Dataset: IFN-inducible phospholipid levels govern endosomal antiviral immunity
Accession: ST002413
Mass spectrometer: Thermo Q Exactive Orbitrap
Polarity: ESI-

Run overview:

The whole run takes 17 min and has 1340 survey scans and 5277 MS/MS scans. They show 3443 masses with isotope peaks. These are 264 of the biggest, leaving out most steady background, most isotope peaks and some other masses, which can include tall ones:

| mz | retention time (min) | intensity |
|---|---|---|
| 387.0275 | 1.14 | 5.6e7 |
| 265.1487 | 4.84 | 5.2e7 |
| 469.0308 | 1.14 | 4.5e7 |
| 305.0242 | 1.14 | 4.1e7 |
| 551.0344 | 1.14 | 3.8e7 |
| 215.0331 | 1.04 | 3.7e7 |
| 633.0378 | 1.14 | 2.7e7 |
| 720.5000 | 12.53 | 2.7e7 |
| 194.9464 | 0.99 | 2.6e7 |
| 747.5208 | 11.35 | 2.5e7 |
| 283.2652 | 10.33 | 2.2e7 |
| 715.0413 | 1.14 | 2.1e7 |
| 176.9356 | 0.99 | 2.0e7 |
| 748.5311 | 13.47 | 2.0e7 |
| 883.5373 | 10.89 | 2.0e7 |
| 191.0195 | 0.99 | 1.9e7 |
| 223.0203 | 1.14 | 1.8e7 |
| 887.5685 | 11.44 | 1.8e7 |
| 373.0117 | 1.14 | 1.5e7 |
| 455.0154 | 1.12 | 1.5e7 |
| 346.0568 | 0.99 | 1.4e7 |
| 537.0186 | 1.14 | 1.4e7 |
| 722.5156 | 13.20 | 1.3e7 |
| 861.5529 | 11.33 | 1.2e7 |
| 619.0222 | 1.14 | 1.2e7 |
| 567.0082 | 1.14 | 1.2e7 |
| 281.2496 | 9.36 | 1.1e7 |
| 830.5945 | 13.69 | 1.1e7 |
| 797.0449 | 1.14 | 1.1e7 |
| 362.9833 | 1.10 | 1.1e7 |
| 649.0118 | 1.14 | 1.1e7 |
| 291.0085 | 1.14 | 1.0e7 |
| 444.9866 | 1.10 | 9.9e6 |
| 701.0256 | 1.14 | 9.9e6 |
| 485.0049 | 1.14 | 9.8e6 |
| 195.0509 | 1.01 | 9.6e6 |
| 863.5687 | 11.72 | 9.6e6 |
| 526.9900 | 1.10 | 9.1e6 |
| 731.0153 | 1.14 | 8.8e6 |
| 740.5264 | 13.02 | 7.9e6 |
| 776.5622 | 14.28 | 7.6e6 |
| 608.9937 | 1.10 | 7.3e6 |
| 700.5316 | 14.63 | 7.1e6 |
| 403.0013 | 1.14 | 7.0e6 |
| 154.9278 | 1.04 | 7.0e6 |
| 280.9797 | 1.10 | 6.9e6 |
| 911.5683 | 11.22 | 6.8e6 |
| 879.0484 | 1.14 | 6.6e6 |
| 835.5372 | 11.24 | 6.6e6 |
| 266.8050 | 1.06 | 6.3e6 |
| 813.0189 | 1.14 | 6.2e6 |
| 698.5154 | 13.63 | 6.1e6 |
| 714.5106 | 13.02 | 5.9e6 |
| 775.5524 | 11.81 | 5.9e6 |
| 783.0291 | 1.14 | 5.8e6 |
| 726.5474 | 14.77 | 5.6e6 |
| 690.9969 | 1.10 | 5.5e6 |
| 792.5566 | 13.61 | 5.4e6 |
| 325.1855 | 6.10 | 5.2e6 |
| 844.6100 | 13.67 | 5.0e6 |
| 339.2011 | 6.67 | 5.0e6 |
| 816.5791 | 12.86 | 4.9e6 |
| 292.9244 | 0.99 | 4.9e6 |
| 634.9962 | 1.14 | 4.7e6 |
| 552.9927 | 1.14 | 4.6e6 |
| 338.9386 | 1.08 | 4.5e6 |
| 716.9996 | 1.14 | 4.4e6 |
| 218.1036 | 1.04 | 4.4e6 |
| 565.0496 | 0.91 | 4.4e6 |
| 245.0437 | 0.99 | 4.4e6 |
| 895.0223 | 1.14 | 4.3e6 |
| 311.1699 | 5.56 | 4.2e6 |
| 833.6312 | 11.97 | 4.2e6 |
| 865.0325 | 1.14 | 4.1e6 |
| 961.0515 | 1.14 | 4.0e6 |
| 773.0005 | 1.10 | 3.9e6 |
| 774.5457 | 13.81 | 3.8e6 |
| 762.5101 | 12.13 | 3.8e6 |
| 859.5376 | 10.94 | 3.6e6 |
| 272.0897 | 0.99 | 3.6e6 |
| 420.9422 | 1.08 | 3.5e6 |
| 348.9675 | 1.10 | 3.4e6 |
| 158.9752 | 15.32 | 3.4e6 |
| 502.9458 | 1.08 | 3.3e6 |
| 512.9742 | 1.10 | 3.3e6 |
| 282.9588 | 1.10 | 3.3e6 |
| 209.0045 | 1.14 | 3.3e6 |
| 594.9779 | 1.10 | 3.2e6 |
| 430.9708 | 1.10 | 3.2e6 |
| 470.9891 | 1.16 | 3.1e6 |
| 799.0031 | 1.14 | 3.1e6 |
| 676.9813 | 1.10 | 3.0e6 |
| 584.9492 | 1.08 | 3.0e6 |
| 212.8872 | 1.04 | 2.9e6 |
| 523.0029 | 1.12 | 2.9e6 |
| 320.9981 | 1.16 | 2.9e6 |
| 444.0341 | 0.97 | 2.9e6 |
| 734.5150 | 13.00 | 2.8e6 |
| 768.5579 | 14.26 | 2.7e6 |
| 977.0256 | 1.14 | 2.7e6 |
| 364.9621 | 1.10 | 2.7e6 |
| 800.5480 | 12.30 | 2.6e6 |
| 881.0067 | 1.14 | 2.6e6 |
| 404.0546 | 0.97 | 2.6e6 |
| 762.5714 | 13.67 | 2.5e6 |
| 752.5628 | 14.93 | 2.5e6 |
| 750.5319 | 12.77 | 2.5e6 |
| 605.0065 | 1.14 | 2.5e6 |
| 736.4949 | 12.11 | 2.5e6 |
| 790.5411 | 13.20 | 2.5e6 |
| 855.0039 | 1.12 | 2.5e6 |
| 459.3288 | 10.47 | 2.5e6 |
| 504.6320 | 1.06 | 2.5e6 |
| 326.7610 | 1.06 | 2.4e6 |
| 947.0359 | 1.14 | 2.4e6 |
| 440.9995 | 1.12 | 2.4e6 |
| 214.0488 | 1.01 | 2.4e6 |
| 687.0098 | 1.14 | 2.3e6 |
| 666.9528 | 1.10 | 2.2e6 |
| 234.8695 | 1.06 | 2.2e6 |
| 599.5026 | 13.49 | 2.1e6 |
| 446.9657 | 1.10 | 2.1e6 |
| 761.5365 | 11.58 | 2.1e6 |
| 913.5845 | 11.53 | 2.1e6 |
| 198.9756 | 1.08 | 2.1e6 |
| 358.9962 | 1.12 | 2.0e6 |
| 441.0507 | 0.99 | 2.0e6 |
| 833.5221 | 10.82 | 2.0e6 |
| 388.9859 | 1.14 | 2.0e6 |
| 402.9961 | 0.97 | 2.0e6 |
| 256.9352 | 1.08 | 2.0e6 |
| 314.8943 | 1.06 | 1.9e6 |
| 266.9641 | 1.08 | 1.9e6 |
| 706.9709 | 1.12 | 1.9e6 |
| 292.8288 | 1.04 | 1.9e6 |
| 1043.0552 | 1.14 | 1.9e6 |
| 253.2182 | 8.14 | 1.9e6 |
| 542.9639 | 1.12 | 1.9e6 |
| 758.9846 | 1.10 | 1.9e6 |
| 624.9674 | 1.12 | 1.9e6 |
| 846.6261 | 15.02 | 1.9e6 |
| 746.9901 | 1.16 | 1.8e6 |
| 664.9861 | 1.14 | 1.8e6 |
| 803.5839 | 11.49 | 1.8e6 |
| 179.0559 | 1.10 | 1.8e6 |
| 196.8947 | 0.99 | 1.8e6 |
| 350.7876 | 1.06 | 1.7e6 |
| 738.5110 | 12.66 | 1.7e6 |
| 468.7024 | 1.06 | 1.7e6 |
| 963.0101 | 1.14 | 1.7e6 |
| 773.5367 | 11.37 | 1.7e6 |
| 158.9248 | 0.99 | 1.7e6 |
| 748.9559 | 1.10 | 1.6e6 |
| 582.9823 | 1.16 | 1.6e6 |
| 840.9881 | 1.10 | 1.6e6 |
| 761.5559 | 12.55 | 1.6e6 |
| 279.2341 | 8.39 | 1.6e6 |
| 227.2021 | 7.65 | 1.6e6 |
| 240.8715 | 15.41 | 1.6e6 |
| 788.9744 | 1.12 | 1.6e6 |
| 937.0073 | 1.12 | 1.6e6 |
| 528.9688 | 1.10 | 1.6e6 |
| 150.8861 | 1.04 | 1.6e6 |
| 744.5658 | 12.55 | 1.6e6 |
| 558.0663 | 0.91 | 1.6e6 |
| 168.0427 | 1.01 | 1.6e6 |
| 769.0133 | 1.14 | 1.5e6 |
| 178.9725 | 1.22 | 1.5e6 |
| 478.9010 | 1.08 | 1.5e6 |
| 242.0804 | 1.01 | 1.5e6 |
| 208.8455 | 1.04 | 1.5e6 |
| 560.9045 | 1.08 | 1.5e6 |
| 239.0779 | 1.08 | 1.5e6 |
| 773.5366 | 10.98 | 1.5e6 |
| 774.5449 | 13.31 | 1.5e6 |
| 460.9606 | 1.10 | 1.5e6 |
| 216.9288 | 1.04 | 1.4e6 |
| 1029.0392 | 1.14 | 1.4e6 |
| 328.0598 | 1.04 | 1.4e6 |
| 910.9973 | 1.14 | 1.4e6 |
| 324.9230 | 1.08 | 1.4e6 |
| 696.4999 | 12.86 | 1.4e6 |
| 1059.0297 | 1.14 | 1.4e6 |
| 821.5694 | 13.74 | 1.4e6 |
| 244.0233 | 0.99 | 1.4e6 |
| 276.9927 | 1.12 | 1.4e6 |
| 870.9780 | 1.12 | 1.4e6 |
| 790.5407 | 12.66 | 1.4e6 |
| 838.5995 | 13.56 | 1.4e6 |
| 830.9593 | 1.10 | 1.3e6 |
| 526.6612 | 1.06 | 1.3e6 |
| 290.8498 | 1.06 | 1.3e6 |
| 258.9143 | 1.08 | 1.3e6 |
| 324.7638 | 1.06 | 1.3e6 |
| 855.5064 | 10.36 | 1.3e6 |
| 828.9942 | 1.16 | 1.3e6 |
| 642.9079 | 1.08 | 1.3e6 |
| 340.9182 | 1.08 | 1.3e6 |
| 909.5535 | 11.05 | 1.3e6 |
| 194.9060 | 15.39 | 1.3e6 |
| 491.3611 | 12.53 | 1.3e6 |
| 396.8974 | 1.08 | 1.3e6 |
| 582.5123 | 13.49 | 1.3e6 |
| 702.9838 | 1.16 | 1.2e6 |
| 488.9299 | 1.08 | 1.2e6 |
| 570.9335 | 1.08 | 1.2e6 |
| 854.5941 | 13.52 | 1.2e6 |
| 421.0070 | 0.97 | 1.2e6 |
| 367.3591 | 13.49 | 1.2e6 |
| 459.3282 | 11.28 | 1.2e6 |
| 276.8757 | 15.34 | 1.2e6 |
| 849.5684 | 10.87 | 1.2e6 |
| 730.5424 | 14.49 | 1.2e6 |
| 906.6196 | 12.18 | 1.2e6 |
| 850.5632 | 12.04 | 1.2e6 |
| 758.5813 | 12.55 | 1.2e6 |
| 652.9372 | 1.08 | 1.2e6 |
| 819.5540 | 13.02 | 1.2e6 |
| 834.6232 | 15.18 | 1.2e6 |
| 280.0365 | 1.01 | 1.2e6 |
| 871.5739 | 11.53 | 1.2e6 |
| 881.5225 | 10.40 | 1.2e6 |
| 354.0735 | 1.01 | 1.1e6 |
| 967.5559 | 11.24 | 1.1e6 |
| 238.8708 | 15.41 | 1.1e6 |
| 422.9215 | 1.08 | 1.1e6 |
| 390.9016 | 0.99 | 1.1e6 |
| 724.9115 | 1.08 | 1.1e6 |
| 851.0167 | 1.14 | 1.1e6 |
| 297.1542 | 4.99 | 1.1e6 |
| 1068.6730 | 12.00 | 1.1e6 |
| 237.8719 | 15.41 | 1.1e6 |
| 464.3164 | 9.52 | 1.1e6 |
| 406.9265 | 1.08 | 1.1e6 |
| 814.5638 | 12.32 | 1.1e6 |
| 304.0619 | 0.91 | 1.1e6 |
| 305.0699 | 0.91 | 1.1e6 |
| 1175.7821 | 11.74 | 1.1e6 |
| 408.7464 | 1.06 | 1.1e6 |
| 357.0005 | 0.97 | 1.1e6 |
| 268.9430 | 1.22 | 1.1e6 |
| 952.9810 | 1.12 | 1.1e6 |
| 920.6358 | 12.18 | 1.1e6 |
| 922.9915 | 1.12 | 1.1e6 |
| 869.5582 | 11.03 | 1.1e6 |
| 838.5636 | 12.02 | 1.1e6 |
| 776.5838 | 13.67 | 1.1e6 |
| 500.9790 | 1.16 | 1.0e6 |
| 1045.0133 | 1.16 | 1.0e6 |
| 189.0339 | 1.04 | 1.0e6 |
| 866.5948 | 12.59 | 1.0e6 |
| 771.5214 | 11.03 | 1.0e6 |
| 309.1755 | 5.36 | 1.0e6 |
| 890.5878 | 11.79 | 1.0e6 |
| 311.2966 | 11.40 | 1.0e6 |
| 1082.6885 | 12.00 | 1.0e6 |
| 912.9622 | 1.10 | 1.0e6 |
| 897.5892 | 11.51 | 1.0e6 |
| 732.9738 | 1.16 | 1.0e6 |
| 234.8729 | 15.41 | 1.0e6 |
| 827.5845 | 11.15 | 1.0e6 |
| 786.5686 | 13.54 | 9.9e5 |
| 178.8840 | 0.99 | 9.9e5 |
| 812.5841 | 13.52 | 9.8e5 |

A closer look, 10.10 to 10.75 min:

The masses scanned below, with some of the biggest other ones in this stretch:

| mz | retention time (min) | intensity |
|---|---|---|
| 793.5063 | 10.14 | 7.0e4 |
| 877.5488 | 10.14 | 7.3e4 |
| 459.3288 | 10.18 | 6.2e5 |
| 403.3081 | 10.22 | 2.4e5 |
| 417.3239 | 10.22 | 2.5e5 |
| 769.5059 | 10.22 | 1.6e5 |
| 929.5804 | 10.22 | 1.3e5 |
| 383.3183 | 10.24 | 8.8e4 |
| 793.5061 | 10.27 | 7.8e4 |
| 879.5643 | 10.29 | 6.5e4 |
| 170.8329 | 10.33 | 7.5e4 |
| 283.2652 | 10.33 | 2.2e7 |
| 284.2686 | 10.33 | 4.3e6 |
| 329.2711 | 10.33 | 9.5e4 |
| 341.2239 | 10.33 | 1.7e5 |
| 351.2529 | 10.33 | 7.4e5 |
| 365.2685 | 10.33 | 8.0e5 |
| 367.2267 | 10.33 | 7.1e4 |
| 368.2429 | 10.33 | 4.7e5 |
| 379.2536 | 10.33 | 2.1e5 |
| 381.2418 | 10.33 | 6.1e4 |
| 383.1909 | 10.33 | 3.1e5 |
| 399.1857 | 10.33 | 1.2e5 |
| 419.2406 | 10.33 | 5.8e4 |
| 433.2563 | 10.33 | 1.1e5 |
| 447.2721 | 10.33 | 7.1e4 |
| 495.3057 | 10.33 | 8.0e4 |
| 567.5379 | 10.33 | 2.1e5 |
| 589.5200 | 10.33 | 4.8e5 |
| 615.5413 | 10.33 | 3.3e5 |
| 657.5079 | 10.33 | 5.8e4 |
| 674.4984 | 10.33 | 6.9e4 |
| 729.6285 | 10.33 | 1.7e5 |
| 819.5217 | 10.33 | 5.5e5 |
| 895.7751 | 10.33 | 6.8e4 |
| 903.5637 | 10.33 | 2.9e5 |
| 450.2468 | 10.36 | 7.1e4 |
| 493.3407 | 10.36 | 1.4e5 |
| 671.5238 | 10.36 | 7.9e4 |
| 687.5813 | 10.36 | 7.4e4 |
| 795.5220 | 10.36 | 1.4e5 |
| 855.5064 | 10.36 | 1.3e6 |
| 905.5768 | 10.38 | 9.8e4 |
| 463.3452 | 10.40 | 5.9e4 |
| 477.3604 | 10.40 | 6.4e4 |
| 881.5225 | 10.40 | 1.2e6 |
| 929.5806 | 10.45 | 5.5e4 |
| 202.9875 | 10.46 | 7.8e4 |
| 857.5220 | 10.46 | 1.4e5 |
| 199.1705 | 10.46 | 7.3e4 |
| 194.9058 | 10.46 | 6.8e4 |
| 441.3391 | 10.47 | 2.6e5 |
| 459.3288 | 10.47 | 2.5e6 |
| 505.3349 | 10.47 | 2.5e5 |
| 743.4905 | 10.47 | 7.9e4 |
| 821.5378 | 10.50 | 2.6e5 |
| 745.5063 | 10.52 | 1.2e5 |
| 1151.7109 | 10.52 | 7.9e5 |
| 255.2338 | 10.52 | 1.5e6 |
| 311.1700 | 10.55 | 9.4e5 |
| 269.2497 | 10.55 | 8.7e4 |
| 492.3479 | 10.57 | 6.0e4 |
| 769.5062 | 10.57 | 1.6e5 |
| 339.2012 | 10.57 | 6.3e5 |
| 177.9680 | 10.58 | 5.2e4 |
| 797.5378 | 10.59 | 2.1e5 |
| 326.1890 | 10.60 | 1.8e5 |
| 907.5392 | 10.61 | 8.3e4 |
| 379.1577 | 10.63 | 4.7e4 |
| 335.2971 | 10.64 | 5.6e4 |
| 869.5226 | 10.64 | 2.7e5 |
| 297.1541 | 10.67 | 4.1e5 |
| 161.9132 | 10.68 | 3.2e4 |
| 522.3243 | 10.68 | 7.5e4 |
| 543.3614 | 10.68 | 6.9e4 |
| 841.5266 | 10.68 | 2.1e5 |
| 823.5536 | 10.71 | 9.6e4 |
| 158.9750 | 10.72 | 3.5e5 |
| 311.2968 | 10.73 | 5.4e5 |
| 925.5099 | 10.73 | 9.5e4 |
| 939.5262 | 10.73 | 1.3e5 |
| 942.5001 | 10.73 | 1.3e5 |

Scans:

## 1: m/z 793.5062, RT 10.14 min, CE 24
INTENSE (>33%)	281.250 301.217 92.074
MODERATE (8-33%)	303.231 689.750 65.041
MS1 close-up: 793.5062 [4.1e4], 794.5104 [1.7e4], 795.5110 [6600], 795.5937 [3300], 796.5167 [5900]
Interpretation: C44H74O10P-; most likely C44H75O10P as [M-H]-. No structure assigned. Likely class: Glycerophospholipids.
Annotated peaks: 301.217 = C20H29O2-; 281.250 = C18H33O2-; 65.041 = C5H5-

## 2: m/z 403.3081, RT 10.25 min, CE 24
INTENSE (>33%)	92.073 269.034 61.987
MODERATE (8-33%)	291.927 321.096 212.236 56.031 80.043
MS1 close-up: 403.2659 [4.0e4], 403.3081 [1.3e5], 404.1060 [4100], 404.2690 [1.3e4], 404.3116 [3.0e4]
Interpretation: Tentative composition C22H43O6-. Much of the strong signal is not assigned to this ion.

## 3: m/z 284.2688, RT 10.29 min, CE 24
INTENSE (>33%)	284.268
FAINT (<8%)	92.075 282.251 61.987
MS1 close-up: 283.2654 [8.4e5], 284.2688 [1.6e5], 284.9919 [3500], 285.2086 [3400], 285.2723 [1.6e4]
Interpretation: The ion is C18H35O2-. The selected precursor is its M+1 isotope peak.

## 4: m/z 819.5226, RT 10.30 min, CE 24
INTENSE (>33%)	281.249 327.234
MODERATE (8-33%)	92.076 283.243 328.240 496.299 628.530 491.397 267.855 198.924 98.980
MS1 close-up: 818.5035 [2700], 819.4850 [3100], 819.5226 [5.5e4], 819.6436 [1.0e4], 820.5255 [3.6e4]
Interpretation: C46H76O10P-; most likely C46H77O10P as [M-H]-. No structure assigned. Likely class: Glycerophospholipids.
Annotated peaks: 491.397 = C27H55O7-; 327.234 = C22H31O2-; 281.249 = C18H33O2-

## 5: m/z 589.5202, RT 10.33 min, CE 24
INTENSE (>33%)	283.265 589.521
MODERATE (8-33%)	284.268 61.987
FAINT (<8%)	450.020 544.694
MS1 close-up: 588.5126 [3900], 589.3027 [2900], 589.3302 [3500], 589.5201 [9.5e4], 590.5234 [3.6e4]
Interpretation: The ion is C36H70NaO4-. Another ion of the same compound would help confirm this.
Annotated peaks: 589.521 = C36H70NaO4- (precursor); 283.265 = C18H35O2-

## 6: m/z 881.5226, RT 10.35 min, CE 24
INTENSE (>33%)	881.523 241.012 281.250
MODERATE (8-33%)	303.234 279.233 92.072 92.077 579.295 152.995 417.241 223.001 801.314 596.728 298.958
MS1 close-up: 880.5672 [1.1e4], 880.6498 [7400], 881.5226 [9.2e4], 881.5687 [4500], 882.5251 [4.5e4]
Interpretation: Fragments are those of a phosphatidylinositol. Mass fits PI 18:2_20:4, C47H79O13P, as [M-H]-.
Annotated peaks: 881.523 = C47H78O13P- (precursor); 579.295 = C27H48O11P-; 417.241 = C21H38O6P-; 303.234 = C20H31O2-; 279.233 = C18H31O2-; 241.012 = C6H10O8P-; 223.001 = C6H8O7P-; 152.995 = C3H6O5P-

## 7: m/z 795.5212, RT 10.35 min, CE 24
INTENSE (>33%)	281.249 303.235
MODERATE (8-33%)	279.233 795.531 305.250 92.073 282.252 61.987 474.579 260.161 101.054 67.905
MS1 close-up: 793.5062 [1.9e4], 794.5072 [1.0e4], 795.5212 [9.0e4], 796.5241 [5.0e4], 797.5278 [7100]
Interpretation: The ion is C44H76O10P-.

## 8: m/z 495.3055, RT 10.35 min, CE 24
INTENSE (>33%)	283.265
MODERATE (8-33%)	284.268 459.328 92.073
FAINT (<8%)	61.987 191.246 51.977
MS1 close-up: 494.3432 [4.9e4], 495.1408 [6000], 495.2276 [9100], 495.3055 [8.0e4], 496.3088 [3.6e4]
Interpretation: Tentative formulas, best first: C32H44ClO2-, score 0.18. Neutral losses: HCl to 459.328.

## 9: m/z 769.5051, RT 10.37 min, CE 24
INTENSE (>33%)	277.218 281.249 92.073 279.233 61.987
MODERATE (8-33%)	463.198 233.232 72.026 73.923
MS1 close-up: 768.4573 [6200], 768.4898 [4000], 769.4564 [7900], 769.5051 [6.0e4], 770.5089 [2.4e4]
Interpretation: The ion is C42H74O10P-. Likely class: Glycerophospholipids.
Annotated peaks: 281.249 = C18H33O2-; 279.233 = C18H31O2-; 277.218 = C18H29O2-

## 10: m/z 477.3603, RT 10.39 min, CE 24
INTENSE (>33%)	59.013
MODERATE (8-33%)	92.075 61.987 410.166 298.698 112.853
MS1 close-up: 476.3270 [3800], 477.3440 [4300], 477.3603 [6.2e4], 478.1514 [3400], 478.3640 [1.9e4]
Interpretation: Tentative composition C29H49O5-.

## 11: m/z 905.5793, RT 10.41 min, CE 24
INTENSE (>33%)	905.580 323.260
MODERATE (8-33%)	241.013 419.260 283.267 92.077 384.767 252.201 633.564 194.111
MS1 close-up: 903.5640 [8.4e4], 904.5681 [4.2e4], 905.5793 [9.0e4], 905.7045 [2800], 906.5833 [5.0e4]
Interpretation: Tentative composition C47H86O14P-. Likely class: Glycerophospholipids.
Annotated peaks: 905.580 = C47H86O14P- (precursor); 633.564 = C44H73O2-; 419.260 = C28H35O3-; 323.260 = C20H35O3-; 241.013 = C6H10O8P-; 194.111 = C15H14-•

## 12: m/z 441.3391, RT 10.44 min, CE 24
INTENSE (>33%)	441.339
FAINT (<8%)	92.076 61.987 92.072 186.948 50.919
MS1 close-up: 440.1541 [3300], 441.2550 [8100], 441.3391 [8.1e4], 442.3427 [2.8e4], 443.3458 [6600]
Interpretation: Tentative composition C29H45O3-.

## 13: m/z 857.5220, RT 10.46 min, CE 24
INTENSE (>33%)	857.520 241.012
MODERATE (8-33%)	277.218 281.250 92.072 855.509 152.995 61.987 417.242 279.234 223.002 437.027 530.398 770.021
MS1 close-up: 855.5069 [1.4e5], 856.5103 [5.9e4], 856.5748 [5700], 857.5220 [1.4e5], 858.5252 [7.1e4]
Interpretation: phosphatidylinositol; PI 36:4; C45H79O13P; [M-H]-. Only the total of carbons and double bonds is known.
Annotated peaks: 857.520 = C45H78O13P- (precursor); 530.398 = C33H54O5-•; 417.242 = C21H38O6P-; 281.250 = C18H33O2-; 279.234 = C18H31O2-; 277.218 = C18H29O2-; 241.012 = C6H10O8P-; 223.002 = C6H8O7P-

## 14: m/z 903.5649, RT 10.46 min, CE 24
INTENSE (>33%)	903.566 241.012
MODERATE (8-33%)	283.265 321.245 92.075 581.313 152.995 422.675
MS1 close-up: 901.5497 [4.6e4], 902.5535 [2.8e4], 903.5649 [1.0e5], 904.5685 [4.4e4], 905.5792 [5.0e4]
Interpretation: The ion is C47H84O14P-. Likely class: Glycerophospholipids.
Annotated peaks: 903.566 = C47H84O14P- (precursor); 321.245 = C20H33O3-; 283.265 = C18H35O2-; 241.012 = C6H10O8P-; 152.995 = C3H6O5P-

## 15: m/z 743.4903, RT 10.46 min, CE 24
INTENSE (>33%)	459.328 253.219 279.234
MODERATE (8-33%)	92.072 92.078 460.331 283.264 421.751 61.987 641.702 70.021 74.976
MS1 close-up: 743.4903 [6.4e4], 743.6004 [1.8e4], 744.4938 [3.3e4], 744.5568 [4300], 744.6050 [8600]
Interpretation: The ion is C40H72O10P-.

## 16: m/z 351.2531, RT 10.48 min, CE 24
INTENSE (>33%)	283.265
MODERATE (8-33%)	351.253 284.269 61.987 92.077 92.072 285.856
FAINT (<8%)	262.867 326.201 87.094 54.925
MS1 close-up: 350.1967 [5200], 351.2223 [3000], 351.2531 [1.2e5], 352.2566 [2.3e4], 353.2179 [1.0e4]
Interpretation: The ion is C19H36NaO4-. Another ion of the same compound would help confirm this.
Annotated peaks: 351.253 = C19H36NaO4- (precursor); 283.265 = C18H35O2- (loss of CHNaO2)

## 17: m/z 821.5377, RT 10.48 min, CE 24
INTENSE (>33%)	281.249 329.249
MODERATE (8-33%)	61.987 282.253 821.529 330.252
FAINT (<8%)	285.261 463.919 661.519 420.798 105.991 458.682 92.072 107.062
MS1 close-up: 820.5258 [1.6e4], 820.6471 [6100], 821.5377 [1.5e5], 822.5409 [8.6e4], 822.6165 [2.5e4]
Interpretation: Tentative composition C46H78O10P-. A better scan would help confirm this.
Annotated peaks: 821.529 = C46H78O10P- (precursor); 329.249 = C22H33O2-; 281.249 = C18H33O2-

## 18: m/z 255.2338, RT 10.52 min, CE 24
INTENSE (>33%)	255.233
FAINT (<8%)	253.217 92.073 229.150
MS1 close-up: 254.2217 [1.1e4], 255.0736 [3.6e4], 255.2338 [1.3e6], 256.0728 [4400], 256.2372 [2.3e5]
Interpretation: The ion is C16H31O2-. Possibly formed in the source.

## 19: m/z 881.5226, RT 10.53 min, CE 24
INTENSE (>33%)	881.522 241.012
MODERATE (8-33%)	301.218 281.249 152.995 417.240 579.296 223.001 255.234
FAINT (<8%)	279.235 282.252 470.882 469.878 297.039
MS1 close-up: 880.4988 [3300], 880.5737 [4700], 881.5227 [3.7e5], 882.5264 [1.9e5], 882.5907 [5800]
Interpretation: PI 18:1_20:5, C47H79O13P, [M-H]-; phosphatidylinositol by its class-specific fragments. Chain lengths come from the fragments; sn-positions and double-bond positions are open.
Annotated peaks: 881.522 = C47H78O13P- (precursor); 579.296 = C27H48O11P-; 301.218 = C20H29O2-; 297.039 = C9H14O9P-; 281.249 = C18H33O2-; 255.234 = C16H31O2-; 241.012 = C6H10O8P-; 223.001 = C6H8O7P-; 152.995 = C3H6O5P-

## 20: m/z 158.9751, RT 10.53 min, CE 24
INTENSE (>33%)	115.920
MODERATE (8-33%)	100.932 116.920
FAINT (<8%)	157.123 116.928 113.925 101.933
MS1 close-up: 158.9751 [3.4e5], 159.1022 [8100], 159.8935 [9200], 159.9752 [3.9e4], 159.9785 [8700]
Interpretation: Reads as inorganic or metal-containing ion.

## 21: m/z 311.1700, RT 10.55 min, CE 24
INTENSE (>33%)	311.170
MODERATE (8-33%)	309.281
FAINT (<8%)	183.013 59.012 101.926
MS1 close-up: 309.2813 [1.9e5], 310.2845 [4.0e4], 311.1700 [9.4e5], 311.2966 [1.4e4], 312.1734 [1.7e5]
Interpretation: Tentative composition C17H27O3S-. A better scan would help confirm this.

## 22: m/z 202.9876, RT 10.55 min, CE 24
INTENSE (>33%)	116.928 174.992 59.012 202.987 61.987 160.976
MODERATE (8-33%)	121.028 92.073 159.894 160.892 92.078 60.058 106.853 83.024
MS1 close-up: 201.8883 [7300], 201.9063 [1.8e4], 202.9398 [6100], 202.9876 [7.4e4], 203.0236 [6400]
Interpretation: Neutral losses: CO to 174.992, C2H2O to 160.976.

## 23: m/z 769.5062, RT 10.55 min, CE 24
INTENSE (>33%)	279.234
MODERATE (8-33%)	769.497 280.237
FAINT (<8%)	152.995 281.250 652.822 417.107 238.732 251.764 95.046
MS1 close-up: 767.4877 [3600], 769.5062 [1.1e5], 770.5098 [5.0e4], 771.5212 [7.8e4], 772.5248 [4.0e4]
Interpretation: [M-H]- of PG 18:2_18:2, C42H75O10P (rule-based lipid annotation). Chain lengths come from the fragments; sn-positions and double-bond positions are open.
Annotated peaks: 769.497 = C42H74O10P- (precursor); 281.250 = C18H33O2-; 279.234 = C18H31O2-; 152.995 = C3H6O5P-

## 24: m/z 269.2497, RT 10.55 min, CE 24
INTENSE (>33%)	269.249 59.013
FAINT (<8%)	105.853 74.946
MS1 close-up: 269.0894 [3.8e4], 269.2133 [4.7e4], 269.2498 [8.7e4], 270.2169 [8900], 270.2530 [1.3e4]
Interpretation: C17H33O2-; most likely C17H34O2 as [M-H]-. No structure assigned. The spectrum may be mixed.

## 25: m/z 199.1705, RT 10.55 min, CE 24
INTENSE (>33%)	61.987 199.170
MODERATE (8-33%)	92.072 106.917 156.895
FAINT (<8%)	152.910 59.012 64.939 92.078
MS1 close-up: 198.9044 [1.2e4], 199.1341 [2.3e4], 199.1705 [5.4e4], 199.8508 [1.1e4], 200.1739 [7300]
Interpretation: Reads as inorganic or metal-containing ion. The spectrum may be mixed.

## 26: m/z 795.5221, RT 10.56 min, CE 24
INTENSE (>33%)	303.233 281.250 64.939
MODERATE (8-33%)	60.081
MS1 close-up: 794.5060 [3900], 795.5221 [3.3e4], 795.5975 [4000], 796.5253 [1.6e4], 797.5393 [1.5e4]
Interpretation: Tentative composition C44H76O10P-.

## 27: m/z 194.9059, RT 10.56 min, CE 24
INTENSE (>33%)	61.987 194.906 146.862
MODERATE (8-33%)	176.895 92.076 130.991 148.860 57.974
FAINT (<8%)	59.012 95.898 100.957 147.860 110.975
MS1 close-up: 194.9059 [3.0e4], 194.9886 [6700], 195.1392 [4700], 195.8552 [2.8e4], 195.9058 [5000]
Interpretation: Reads as inorganic or metal-containing ion.

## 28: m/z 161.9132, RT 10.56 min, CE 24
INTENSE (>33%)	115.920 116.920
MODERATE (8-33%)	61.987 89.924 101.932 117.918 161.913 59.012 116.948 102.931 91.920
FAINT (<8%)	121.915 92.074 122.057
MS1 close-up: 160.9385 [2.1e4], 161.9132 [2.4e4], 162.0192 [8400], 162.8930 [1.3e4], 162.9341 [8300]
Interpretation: Reads as inorganic or metal-containing ion. The spectrum may be mixed.

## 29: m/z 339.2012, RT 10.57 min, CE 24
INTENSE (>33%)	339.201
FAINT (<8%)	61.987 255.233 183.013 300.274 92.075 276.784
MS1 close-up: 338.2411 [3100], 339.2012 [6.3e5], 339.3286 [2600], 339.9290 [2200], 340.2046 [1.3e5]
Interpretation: Tentative composition C19H31O3S-.

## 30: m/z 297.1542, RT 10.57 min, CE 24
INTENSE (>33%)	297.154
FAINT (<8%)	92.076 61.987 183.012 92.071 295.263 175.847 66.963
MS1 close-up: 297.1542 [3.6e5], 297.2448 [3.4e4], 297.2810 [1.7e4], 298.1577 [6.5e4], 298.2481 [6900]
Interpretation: The ion is C16H25O3S-. A better scan would help confirm this.

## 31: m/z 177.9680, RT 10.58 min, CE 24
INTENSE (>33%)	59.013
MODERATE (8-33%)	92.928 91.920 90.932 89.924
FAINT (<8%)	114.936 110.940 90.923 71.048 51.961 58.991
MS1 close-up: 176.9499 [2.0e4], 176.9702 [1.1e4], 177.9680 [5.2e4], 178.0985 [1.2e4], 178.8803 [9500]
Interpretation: Reads as inorganic or metal-containing ion.

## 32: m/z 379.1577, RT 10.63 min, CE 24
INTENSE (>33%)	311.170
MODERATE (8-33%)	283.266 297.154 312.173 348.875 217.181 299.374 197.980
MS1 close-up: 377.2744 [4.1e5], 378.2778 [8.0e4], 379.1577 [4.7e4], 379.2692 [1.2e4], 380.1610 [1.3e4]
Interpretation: Tentative composition C18H28NaO5S-. Another ion of the same compound would help confirm this.
Annotated peaks: 311.170 = C17H27O3S- (loss of CHNaO2); 297.154 = C16H25O3S- (loss of C2H3NaO2); 217.181 = C12H25O3-

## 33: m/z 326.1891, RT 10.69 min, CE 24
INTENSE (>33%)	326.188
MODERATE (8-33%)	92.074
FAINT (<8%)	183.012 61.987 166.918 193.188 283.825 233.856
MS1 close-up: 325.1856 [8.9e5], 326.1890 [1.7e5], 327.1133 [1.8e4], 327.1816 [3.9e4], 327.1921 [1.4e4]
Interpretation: The ion is C18H29O3S-. The selected precursor is its M+1 isotope peak.

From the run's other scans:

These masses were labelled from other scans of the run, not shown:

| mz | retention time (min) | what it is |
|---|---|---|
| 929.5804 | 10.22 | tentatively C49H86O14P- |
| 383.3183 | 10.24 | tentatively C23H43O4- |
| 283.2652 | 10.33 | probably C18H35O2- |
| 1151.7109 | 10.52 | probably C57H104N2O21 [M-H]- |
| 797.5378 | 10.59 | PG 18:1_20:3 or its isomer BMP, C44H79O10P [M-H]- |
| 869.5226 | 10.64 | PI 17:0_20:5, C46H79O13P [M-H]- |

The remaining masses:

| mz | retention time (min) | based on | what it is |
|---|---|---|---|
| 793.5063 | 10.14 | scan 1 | probably C44H75O10P [M-H]- |
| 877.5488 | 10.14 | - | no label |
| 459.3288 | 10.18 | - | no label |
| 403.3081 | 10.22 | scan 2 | tentatively C22H43O6- (the spectrum may be mixed) |
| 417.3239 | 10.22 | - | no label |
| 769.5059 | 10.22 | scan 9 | C42H74O10P- |
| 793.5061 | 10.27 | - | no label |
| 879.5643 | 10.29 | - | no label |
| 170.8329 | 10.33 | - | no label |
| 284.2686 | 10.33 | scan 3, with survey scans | probably an isotope peak of 283.2652 |
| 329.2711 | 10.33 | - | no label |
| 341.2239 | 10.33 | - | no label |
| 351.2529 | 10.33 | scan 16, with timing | probably [M-H+HCOONa]- of the molecule that gives 283.2652 (C18H36O2) |
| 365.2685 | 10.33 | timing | probably [M-H+CH3COONa]- of the molecule that gives 283.2652 (C18H36O2) |
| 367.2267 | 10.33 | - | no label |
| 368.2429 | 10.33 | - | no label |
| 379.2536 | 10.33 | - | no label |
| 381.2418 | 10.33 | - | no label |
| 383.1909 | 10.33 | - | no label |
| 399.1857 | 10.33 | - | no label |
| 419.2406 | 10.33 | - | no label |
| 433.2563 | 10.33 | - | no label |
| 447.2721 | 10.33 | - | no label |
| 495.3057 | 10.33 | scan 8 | no label |
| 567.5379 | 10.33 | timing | probably [2M-H]- of the molecule that gives 283.2652 (C18H36O2) |
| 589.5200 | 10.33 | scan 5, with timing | probably [2M+Na-2H]- of the molecule that gives 283.2652 (C18H36O2) |
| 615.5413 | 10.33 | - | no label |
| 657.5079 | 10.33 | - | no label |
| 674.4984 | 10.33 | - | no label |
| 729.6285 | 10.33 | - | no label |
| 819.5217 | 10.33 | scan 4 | probably C46H77O10P [M-H]- |
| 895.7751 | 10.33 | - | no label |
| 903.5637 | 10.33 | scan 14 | C47H84O14P- |
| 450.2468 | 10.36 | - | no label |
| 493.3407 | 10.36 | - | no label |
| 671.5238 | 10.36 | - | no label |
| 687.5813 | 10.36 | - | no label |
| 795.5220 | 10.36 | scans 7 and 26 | probably C44H76O10P- |
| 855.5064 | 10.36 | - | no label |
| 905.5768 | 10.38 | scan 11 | tentatively C47H86O14P- |
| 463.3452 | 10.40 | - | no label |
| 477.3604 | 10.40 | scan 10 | tentatively C29H49O5- |
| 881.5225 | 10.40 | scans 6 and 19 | PI 18:2_20:4, C47H79O13P [M-H]- |
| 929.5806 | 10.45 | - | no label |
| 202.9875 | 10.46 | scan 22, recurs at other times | no label (perhaps background, or a peak's tail) |
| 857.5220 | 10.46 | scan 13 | PI 36:4, C45H79O13P [M-H]- |
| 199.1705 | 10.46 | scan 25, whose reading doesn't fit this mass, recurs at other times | no label (perhaps background, or a peak's tail) |
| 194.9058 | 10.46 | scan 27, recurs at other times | probably an inorganic or metal-containing ion (perhaps background, or a peak's tail) |
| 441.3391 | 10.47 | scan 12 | tentatively C29H45O3- |
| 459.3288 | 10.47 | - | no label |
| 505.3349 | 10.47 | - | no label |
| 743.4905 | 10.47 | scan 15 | probably C40H72O10P- |
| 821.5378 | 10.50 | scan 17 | tentatively C46H78O10P- |
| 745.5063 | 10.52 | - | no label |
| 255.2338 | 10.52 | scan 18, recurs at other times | probably C16H31O2- (perhaps background, or a peak's tail) |
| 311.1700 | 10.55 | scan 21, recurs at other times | tentatively C17H27O3S- (perhaps background, or a peak's tail) |
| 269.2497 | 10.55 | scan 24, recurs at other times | probably C17H34O2 [M-H]- (the spectrum may be mixed) (perhaps background, or a peak's tail) |
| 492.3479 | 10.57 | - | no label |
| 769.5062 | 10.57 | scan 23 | PG 18:2_18:2 or its isomer BMP, C42H75O10P [M-H]- |
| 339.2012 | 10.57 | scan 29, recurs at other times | tentatively C19H31O3S- (perhaps background, or a peak's tail) |
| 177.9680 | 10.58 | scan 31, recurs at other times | probably an inorganic or metal-containing ion (perhaps background, or a peak's tail) |
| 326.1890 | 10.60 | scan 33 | perhaps an isotope peak of C18H29O3S- |
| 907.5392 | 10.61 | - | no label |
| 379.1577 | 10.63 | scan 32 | tentatively C18H28NaO5S- |
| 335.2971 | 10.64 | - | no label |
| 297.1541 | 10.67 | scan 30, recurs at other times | probably C16H25O3S- (perhaps background, or a peak's tail) |
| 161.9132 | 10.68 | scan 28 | probably an inorganic or metal-containing ion |
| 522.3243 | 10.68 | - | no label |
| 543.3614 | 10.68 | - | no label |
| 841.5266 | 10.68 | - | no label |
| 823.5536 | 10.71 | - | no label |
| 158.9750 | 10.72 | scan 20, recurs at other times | probably an inorganic or metal-containing ion (perhaps background, or a peak's tail) |
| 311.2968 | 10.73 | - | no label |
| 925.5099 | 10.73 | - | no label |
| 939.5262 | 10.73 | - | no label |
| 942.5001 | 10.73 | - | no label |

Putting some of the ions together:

- At 10.33 min, 5 masses probably come from one molecule, C18H36O2: 283.2652 [M-H]-, 351.2529 [M-H+HCOONa]-, 365.2685 [M-H+CH3COONa]-, 567.5379 [2M-H]- and 589.5200 [2M+Na-2H]-.